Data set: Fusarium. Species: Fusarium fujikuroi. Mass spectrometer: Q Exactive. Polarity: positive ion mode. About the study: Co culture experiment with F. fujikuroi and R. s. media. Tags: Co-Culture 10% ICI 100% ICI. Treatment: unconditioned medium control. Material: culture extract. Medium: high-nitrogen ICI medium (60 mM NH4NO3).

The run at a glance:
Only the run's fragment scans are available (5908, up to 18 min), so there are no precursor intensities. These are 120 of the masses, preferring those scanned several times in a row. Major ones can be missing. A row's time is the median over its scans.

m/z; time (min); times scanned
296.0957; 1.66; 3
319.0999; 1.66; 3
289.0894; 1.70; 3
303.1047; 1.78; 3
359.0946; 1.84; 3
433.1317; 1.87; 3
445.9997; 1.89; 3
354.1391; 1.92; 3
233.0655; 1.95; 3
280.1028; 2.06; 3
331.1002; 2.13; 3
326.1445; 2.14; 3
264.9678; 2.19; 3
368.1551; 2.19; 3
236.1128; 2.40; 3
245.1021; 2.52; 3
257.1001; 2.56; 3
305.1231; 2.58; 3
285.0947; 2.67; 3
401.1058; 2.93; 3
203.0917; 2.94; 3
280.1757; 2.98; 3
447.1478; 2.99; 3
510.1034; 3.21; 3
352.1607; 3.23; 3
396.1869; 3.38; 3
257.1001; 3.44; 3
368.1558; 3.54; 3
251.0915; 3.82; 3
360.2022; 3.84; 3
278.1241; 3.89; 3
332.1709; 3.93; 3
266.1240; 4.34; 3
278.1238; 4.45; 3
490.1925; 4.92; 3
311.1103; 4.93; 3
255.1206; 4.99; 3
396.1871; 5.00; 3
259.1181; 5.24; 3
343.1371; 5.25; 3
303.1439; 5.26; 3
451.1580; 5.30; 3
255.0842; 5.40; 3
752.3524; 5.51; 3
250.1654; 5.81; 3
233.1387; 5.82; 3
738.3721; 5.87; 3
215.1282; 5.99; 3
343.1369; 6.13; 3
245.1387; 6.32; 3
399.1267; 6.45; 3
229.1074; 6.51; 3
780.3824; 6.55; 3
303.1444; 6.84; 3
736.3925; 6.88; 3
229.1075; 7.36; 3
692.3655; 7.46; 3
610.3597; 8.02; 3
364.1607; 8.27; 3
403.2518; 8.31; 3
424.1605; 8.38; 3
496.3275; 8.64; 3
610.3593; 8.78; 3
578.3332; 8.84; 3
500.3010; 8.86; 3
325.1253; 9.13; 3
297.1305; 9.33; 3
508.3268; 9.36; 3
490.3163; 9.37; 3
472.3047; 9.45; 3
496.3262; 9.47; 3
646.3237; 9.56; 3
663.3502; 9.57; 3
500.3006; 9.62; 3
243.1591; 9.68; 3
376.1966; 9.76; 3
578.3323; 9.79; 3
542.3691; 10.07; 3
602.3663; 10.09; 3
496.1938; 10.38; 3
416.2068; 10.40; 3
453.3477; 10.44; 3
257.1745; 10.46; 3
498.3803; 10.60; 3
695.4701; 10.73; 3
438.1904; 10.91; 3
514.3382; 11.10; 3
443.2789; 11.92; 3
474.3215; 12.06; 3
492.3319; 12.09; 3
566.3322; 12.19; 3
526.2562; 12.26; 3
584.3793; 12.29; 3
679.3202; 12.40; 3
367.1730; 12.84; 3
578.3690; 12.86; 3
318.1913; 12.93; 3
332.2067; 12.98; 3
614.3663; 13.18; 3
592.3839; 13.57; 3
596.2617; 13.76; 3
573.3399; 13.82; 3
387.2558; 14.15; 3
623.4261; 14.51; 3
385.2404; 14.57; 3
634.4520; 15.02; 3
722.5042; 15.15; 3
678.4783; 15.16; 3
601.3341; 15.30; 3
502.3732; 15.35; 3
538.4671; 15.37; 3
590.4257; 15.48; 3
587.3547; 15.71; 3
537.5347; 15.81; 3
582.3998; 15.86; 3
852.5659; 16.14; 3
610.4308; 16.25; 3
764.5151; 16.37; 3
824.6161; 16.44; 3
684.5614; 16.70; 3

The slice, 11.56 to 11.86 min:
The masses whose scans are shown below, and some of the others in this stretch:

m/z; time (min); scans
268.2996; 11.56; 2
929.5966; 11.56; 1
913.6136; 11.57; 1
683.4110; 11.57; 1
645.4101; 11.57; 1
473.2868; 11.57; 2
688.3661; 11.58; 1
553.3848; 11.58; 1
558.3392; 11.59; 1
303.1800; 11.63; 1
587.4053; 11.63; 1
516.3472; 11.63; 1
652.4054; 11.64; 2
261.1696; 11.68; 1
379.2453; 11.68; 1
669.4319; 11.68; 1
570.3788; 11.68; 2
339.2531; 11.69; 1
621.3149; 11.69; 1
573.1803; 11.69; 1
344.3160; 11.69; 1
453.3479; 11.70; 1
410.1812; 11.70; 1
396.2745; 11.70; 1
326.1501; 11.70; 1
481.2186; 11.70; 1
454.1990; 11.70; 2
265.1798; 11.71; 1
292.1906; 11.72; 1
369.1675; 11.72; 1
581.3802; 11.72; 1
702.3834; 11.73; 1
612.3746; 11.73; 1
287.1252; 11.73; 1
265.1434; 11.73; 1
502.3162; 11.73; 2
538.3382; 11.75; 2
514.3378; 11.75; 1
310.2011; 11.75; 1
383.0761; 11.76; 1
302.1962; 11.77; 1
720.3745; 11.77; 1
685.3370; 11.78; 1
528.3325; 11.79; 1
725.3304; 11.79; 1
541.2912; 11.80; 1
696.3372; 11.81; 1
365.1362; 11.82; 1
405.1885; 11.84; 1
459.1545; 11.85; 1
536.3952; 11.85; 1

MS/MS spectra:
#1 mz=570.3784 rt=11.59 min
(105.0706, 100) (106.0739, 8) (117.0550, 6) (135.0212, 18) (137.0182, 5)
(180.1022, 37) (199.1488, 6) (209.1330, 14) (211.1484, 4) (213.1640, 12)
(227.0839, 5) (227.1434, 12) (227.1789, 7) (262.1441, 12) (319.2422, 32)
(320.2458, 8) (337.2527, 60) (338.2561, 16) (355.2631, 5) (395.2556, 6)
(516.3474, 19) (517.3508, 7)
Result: [M+H]+ of C34H51NO6; a weak lead is COC(=O)C(Cc1ccccc1)NC(=O)CCC(C)C1CCC2C3C(O)CC4CC(O)CCC4(C)C3CC(O)C12C or something close to it. (p = 0.51).
Possible structures for C34H51NO6 [M+H]+ (probability):
  14% COC(=O)C(Cc1ccccc1)NC(=O)CCC(C)C1CCC2C3C(O)CC4CC(O)CCC4(C)C3CC(O)C12C
  7% CC(CCC(=O)NCC(=O)OCCc1ccccc1)C1CCC2C3C(O)CC4CC(O)CCC4(C)C3CC(O)C12C (in silico)
  79% none of these
Peak assignments:
  105.0706 = C8H9+
  117.0550 = C5H9O3+
  180.1022 = C10H14NO2+
  199.1488 = C15H19+
  209.1330 = C16H17+
  211.1484 = C16H19+
  213.1640 = C16H21+
  227.1434 = C16H19O+
  262.1441 = C15H20NO3+
  319.2422 = C24H31+
  337.2527 = C24H33O+
  355.2631 = C24H35O2+
  516.3474 = C34H46NO3+ (loss of 3 H2O)

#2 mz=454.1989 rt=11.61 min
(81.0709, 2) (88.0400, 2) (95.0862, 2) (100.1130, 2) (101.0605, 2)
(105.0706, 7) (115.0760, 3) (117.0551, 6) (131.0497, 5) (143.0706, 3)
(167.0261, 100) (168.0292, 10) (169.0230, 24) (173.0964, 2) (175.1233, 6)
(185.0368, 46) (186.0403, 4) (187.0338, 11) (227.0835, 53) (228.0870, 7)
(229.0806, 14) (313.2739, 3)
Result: Tentative composition C23H33ClNO6+. (p = 0.53).
Peak assignments:
  105.0706 = C8H9+
  117.0551 = C5H9O3+
  131.0497 = C9H7O+
  167.0261 = C9H8ClO+
  185.0368 = C9H10ClO2+
  227.0835 = C12H16ClO2+

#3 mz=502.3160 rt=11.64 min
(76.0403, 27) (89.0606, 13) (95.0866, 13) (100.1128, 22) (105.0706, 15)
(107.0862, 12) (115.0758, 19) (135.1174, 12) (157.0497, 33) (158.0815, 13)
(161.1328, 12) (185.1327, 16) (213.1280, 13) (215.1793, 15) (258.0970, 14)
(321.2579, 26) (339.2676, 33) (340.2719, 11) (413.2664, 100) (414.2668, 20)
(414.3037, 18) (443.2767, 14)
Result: Tentative composition C29H44NO6+. Another ion of the same compound would help confirm this. (p = 0.78).
Peak assignments:
  76.0403 = C2H6NO2+
  95.0866 = C7H11+
  100.1128 = C6H14N+
  105.0706 = C8H9+
  107.0862 = C8H11+
  115.0758 = C6H11O2+
  135.1174 = C10H15+
  157.0497 = C7H9O4+
  158.0815 = C7H12NO3+
  161.1328 = C12H17+
  185.1327 = C14H17+
  213.1280 = C15H17O+
  215.1793 = C16H23+
  258.0970 = C11H16NO6+
  321.2579 = C24H33+
  339.2676 = C24H35O+
  414.3037 = C26H40NO3+ (loss of C3H4O3)

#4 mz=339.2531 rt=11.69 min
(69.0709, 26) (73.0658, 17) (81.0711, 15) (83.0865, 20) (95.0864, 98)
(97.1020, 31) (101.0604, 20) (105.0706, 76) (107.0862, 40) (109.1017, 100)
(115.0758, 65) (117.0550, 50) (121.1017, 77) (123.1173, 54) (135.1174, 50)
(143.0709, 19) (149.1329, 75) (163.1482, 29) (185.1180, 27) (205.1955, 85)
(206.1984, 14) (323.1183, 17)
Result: Likely formula C20H34O4 ([M+H]+, ion C20H35O4+). (p = 0.94).
Peak assignments:
  69.0709 = C5H9+
  73.0658 = C4H9O+
  81.0711 = C6H9+
  83.0865 = C6H11+
  95.0864 = C7H11+
  97.1020 = C7H13+
  101.0604 = C5H9O2+
  105.0706 = C8H9+
  107.0862 = C8H11+
  109.1017 = C8H13+
  115.0758 = C6H11O2+
  117.0550 = C5H9O3+
  121.1017 = C9H13+
  123.1173 = C9H15+
  135.1174 = C10H15+
  149.1329 = C11H17+
  163.1482 = C12H19+
  185.1180 = C10H17O3+
  205.1955 = C15H25+

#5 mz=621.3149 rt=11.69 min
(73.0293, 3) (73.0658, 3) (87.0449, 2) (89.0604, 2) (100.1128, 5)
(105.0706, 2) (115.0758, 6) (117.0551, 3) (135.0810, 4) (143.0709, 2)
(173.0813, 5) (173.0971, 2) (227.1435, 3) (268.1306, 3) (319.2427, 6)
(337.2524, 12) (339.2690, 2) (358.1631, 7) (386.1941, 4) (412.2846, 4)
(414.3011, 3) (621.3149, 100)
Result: Small ions: 135.0810 C9H11O+, 117.0551 C5H9O3+, 105.0706 C8H9+, 100.1128 C6H14N+, 89.0604 C4H9O2+, 87.0449 C4H7O2+, 73.0658 C4H9O+, 73.0293 C3H5O2+. Commonly read as 89.0604 (polyethylene glycol unit), though other structures fit.

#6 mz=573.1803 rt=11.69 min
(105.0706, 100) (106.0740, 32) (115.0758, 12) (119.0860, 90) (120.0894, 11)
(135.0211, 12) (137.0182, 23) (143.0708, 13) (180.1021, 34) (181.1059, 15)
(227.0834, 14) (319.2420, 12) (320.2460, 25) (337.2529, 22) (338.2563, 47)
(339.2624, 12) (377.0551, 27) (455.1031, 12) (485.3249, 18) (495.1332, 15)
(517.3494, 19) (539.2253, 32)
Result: Small ions: 119.0860 C9H11+, 105.0706 C8H9+.

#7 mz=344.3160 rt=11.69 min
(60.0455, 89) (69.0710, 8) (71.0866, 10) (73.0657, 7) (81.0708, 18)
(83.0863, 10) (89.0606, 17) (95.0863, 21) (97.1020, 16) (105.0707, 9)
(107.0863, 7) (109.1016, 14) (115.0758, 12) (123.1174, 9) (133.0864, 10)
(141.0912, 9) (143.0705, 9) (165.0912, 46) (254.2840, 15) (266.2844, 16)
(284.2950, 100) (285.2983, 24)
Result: Tentatively the lipid Cer 20:0;O2 (C20H41NO3, [M+H]+). (p = 0.62).
Peak assignments:
  60.0455 = C2H6NO+
  69.0710 = C5H9+
  71.0866 = C5H11+
  73.0657 = C4H9O+
  81.0708 = C6H9+
  83.0863 = C6H11+
  95.0863 = C7H11+
  97.1020 = C7H13+
  105.0707 = C8H9+
  107.0863 = C8H11+
  109.1016 = C8H13+
  115.0758 = C6H11O2+
  123.1174 = C9H15+
  141.0912 = C8H13O2+
  254.2840 = C17H36N+ (loss of C3H6O3)
  266.2844 = C18H36N+ (loss of C2H6O3)
  284.2950 = C18H38NO+ (loss of C2H4O2)

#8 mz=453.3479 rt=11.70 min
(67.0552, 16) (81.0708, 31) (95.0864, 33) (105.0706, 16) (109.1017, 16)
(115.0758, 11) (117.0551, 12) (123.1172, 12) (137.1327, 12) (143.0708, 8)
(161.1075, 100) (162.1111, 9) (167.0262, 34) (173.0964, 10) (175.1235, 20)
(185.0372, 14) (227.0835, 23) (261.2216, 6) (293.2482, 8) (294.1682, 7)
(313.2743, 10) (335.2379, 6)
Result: Small ions: 161.1075 C10H13N2+, 137.1327 C10H17+, 123.1172 C9H15+, 117.0551 C5H9O3+, 109.1017 C8H13+, 105.0706 C8H9+, 95.0864 C7H11+, 81.0708 C6H9+, 67.0552 C5H7+.

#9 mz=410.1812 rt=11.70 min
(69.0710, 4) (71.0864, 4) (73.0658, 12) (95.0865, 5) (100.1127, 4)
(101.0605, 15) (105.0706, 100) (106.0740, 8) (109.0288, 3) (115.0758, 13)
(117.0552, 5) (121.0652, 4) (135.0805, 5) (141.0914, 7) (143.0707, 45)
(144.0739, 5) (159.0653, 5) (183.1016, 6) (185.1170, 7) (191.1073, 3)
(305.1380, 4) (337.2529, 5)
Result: Candidate ion formulas, none certain: C20H28NO8+, score 0.70. Assuming C20H28NO8+: fragment formulas: 305.1380 C17H21O5+, 185.1170 C10H17O3+, 183.1016 C10H15O3+, 159.0653 C7H11O4+, 141.0914 C8H13O2+, 135.0805 C9H11O+, 117.0552 C5H9O3+, 115.0758 C6H11O2+, 105.0706 C8H9+, 101.0605 C5H9O2+, 95.0865 C7H11+, 73.0658 C4H9O+, 69.0710 C5H9+.

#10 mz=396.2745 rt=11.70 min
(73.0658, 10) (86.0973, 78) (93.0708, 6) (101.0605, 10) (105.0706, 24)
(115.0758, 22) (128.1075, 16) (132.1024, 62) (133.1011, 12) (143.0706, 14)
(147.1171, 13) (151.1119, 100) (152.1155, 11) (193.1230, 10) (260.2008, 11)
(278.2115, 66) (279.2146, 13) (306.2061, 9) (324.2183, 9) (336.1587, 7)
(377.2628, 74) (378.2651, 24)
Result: Likely formula C22H37NO5 ([M+H]+, ion C22H38NO5+). (p = 0.90).
Peak assignments:
  73.0658 = C4H9O+
  86.0973 = C5H12N+
  93.0708 = C7H9+
  101.0605 = C5H9O2+
  105.0706 = C8H9+
  115.0758 = C6H11O2+
  128.1075 = C7H14NO+
  132.1024 = C6H14NO2+
  133.1011 = C10H13+
  147.1171 = C11H15+
  151.1119 = C10H15O+
  193.1230 = C12H17O2+
  260.2008 = C17H26NO+
  278.2115 = C17H28NO2+
  306.2061 = C18H28NO3+ (loss of C4H10O2)
  324.2183 = C18H30NO4+ (loss of C4H8O)

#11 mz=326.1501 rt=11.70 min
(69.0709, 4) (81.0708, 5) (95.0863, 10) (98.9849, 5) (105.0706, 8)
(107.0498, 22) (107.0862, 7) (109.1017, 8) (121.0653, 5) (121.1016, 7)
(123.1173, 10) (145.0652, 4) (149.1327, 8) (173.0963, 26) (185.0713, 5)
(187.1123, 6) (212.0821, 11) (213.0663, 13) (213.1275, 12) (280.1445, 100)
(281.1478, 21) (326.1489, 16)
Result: [M+H]+ of C18H19N3O3; a weak lead is CCC(C)C(NC(=O)c1cc2c(cn1)[nH]c1ccccc12)C(=O)O or something close to it. (p = 0.50).
Possible structures for C18H19N3O3 [M+H]+ (probability):
  31% CCC(C)C(NC(=O)c1cc2c(cn1)[nH]c1ccccc12)C(=O)O
  69% none of these
Peak assignments:
  81.0708 = C6H9+
  95.0863 = C7H11+
  105.0706 = C8H9+
  107.0498 = C7H7O+
  107.0862 = C8H11+
  109.1017 = C8H13+
  121.0653 = C8H9O+
  121.1016 = C9H13+
  123.1173 = C9H15+
  145.0652 = C10H9O+
  173.0963 = C12H13O+
  185.0713 = C11H9N2O+
  187.1123 = C13H15O+
  212.0821 = C12H10N3O+
  213.0663 = C12H9N2O2+
  213.1275 = C15H17O+
  280.1445 = C17H18N3O+ (loss of CH2O2)
  326.1489 = C18H20N3O3+ precursor

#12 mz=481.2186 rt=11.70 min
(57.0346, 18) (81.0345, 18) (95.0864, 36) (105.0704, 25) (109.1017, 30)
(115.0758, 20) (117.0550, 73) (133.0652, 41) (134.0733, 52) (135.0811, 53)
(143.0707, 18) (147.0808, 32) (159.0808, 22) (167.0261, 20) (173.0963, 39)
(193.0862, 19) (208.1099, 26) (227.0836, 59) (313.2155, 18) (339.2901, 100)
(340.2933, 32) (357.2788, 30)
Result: Small ions: 135.0811 C9H11O+, 117.0550 C5H9O3+, 109.1017 C8H13+, 105.0704 C8H9+, 95.0864 C7H11+, 81.0345 C5H5O+, 57.0346 C3H5O+.

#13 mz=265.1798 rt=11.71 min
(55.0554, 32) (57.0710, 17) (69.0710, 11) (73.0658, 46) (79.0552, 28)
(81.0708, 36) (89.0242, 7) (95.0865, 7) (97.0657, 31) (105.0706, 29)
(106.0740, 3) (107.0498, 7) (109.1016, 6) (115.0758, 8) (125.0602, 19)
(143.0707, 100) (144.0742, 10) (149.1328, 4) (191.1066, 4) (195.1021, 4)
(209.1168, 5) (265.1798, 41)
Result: Composition C16H25O3+; not identified further. (p = 1.00).
Peak assignments:
  55.0554 = C4H7+
  57.0710 = C4H9+
  69.0710 = C5H9+
  73.0658 = C4H9O+
  79.0552 = C6H7+
  81.0708 = C6H9+
  89.0242 = C3H5O3+
  95.0865 = C7H11+
  97.0657 = C6H9O+
  105.0706 = C8H9+
  107.0498 = C7H7O+
  109.1016 = C8H13+
  115.0758 = C6H11O2+
  125.0602 = C7H9O2+
  149.1328 = C11H17+
  191.1066 = C12H15O2+ (loss of C4H10O)
  265.1798 = C16H25O3+ precursor

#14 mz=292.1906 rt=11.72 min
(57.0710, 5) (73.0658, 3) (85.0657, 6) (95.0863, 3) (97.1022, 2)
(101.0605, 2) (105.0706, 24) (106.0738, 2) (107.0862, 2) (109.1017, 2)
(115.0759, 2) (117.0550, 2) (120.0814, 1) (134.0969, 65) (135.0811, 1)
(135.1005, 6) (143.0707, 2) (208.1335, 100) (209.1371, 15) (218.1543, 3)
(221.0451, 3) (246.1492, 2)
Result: Likely formula C17H25NO3 ([M+H]+, ion C17H26NO3+). (p = 0.99). Likely class: Carboxylic acids and derivatives.
Peak assignments:
  57.0710 = C4H9+
  85.0657 = C5H9O+
  105.0706 = C8H9+
  134.0969 = C9H12N+
  208.1335 = C12H18NO2+ (loss of C5H8O)

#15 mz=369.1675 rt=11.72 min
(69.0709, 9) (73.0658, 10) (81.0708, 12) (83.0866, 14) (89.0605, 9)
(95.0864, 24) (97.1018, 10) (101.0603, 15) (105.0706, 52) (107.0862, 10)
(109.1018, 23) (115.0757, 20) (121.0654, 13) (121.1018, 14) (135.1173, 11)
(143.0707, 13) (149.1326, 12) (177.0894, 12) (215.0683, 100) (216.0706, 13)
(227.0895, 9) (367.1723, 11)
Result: Likely formula C20H26O5 ([M+Na]+, ion C20H26NaO5+). (p = 0.71).
Peak assignments:
  69.0709 = C5H9+
  73.0658 = C4H9O+
  81.0708 = C6H9+
  83.0866 = C6H11+
  95.0864 = C7H11+
  97.1018 = C7H13+
  101.0603 = C5H9O2+
  105.0706 = C8H9+
  107.0862 = C8H11+
  109.1018 = C8H13+
  115.0757 = C6H11O2+
  121.0654 = C8H9O+
  121.1018 = C9H13+
  135.1173 = C10H15+
  149.1326 = C11H17+
  177.0894 = C9H14NaO2+
  215.0683 = C11H12NaO3+
  227.0895 = C9H16NaO5+

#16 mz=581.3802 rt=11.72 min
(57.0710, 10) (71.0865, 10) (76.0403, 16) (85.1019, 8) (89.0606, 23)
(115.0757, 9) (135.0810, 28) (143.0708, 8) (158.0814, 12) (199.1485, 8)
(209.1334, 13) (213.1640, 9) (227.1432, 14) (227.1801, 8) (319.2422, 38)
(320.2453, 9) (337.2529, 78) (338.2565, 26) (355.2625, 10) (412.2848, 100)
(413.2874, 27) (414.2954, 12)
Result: Tentative composition C31H53N2O8+. Another ion of the same compound would help confirm this. (p = 0.77).
Peak assignments:
  57.0710 = C4H9+
  71.0865 = C5H11+
  76.0403 = C2H6NO2+
  85.1019 = C6H13+
  115.0757 = C6H11O2+
  135.0810 = C9H11O+
  158.0814 = C7H12NO3+
  199.1485 = C15H19+
  209.1334 = C16H17+
  213.1640 = C16H21+
  227.1432 = C16H19O+
  227.1801 = C17H23+
  319.2422 = C24H31+
  412.2848 = C23H40O6+•
  414.2954 = C30H38O+•

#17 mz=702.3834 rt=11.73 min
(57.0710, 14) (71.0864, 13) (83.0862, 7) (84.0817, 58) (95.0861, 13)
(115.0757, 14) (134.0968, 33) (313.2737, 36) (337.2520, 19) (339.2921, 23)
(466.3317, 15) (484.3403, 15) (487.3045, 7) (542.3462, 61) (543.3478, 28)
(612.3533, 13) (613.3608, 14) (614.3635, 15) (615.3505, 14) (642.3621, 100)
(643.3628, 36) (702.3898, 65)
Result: Small ions: 134.0968 C9H12N+, 95.0861 C7H11+, 84.0817 C5H10N+, 83.0862 C6H11+, 71.0864 C5H11+, 57.0710 C4H9+. Commonly read as 84.0817 (lysine or pipecolate immonium), though other structures fit.

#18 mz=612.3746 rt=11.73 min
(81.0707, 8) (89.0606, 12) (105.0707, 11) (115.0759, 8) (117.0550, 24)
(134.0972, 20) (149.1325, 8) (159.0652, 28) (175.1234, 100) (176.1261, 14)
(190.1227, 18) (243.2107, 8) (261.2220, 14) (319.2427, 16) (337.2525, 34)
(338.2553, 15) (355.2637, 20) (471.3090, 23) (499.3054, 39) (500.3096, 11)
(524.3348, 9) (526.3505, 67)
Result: Small ions: 149.1325 C11H17+, 134.0972 C9H12N+, 117.0550 C5H9O3+, 115.0759 C6H11O2+, 105.0707 C8H9+, 89.0606 C4H9O2+, 81.0707 C6H9+.

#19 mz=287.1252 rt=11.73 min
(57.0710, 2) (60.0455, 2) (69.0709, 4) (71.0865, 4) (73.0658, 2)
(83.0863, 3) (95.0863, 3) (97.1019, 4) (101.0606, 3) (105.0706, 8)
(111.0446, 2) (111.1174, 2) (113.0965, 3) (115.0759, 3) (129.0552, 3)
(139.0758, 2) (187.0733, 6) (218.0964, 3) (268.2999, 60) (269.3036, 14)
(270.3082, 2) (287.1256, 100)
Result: Tentative composition C15H20NaO4+.

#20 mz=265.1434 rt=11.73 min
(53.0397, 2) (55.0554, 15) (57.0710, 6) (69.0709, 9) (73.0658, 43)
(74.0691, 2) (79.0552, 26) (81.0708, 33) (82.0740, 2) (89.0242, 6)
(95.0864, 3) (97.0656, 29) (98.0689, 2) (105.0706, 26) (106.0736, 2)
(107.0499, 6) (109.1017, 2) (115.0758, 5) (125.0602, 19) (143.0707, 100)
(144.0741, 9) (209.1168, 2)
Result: Likely formula C15H20O4 ([M+H]+, ion C15H21O4+). (p = 0.96).
Peak assignments:
  55.0554 = C4H7+
  57.0710 = C4H9+
  69.0709 = C5H9+
  73.0658 = C4H9O+
  79.0552 = C6H7+
  81.0708 = C6H9+
  89.0242 = C3H5O3+
  97.0656 = C6H9O+
  105.0706 = C8H9+
  107.0499 = C7H7O+
  115.0758 = C6H11O2+
  125.0602 = C7H9O2+

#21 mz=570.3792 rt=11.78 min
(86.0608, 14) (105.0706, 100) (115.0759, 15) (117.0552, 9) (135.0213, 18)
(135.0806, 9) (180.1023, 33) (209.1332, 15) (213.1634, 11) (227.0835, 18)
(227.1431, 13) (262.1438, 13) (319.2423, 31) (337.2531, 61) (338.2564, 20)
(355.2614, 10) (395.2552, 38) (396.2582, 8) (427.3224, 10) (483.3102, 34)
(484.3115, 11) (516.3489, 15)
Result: [M+H]+ of C34H51NO6; a weak lead is COC(=O)C(Cc1ccccc1)NC(=O)CCC(C)C1CCC2C3C(O)CC4CC(O)CCC4(C)C3CC(O)C12C or something close to it. (p = 0.51).
Possible structures for C34H51NO6 [M+H]+ (probability):
  14% COC(=O)C(Cc1ccccc1)NC(=O)CCC(C)C1CCC2C3C(O)CC4CC(O)CCC4(C)C3CC(O)C12C
  7% CC(CCC(=O)NCC(=O)OCCc1ccccc1)C1CCC2C3C(O)CC4CC(O)CCC4(C)C3CC(O)C12C (in silico)
  79% none of these
Peak assignments:
  86.0608 = C4H8NO+
  105.0706 = C8H9+
  115.0759 = C6H11O2+
  117.0552 = C5H9O3+
  135.0806 = C9H11O+
  180.1023 = C10H14NO2+
  209.1332 = C16H17+
  213.1634 = C16H21+
  227.1431 = C16H19O+
  262.1438 = C15H20NO3+
  319.2423 = C24H31+
  337.2531 = C24H33O+
  427.3224 = C28H43O3+
  483.3102 = C30H43O5+ (loss of C4H9NO)
  516.3489 = C34H46NO3+ (loss of 3 H2O)

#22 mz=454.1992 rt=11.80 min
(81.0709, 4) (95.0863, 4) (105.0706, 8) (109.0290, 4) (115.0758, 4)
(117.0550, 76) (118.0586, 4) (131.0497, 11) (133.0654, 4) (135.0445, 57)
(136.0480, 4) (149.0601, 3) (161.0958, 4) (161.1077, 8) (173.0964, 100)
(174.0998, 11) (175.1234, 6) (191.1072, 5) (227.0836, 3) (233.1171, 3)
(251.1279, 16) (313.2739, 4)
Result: Small ions: 161.1077 C10H13N2+, 117.0550 C5H9O3+, 105.0706 C8H9+.

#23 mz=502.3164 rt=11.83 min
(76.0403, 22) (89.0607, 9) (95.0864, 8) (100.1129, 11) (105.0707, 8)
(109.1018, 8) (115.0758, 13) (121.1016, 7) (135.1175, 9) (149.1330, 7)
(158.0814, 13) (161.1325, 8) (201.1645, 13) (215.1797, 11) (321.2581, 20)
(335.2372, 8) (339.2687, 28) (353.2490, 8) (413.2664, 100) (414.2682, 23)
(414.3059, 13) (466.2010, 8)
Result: Tentative composition C29H44NO6+. Another ion of the same compound would help confirm this.

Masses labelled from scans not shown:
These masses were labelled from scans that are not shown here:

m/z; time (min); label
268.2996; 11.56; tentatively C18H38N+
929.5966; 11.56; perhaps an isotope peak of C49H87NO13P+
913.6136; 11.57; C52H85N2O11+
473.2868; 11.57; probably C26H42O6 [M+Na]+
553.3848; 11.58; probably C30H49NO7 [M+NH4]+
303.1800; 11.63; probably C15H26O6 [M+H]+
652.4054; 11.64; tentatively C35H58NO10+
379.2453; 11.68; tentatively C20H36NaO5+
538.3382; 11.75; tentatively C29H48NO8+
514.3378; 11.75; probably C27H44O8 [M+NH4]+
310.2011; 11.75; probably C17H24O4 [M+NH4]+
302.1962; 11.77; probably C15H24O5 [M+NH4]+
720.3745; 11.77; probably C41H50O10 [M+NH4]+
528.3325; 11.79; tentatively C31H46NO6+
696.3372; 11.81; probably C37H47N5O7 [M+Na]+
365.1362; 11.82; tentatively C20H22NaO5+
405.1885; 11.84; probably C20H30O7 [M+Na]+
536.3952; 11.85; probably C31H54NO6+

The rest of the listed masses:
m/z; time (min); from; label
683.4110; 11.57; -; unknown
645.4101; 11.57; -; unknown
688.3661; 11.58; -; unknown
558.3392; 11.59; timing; probably [M+Na]+ of the molecule that gives 553.3848 (C30H49NO7)
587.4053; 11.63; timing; probably [M+NH4]+ of the molecule that gives 570.3788 (C34H51NO6)
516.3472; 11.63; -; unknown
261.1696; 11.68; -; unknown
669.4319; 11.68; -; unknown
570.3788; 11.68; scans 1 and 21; tentatively COC(=O)C(Cc1ccccc1)NC(=O)CCC(C)C1CCC2C3C(O)CC4CC(O)CCC4(C)C3CC(O)C12C or an isomer, C34H51NO6 [M+H]+
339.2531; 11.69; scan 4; probably C20H34O4 [M+H]+
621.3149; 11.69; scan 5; unknown
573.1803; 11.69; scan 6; unknown
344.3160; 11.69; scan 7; tentatively Cer 20:0;O2, C20H41NO3 [M+H]+
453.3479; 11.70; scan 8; unknown
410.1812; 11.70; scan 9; unknown
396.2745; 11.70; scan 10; probably C22H37NO5 [M+H]+
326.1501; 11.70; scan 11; tentatively CCC(C)C(NC(=O)c1cc2c(cn1)[nH]c1ccccc12)C(=O)O or an isomer, C18H19N3O3 [M+H]+
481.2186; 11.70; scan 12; unknown
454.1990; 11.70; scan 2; tentatively C23H33ClNO6+
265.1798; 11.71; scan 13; C16H25O3+
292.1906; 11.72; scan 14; probably C17H25NO3 [M+H]+
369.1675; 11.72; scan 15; probably C20H26O5 [M+Na]+
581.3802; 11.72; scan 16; tentatively C31H53N2O8+
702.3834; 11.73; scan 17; unknown
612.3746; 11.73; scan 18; unknown
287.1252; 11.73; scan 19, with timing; probably [M+Na]+ of the molecule that gives 265.1434 (C15H20O4)
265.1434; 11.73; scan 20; probably C15H20O4 [M+H]+
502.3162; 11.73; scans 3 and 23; tentatively C29H44NO6+
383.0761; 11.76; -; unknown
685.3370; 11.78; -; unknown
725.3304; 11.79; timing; probably [M+Na]+ of the molecule that gives 720.3745 (C41H50O10)
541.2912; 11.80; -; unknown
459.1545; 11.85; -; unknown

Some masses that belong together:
- At 11.58 min, 2 masses probably come from one molecule, C30H49NO7: 553.3848 [M+NH4]+ and 558.3392 [M+Na]+.
- At 11.68 min, 2 masses probably come from one molecule, tentatively COC(=O)C(Cc1ccccc1)NC(=O)CCC(C)C1CCC2C3C(O)CC4CC(O)CCC4(C)C3CC(O)C12C or an isomer (C34H51NO6): 570.3788 [M+H]+ and 587.4053 [M+NH4]+.
- At 11.73 min, 2 masses probably come from one molecule, C15H20O4: 265.1434 [M+H]+ and 287.1252 [M+Na]+.
- At 11.77 min, 2 masses probably come from one molecule, C41H50O10: 720.3745 [M+NH4]+ and 725.3304 [M+Na]+.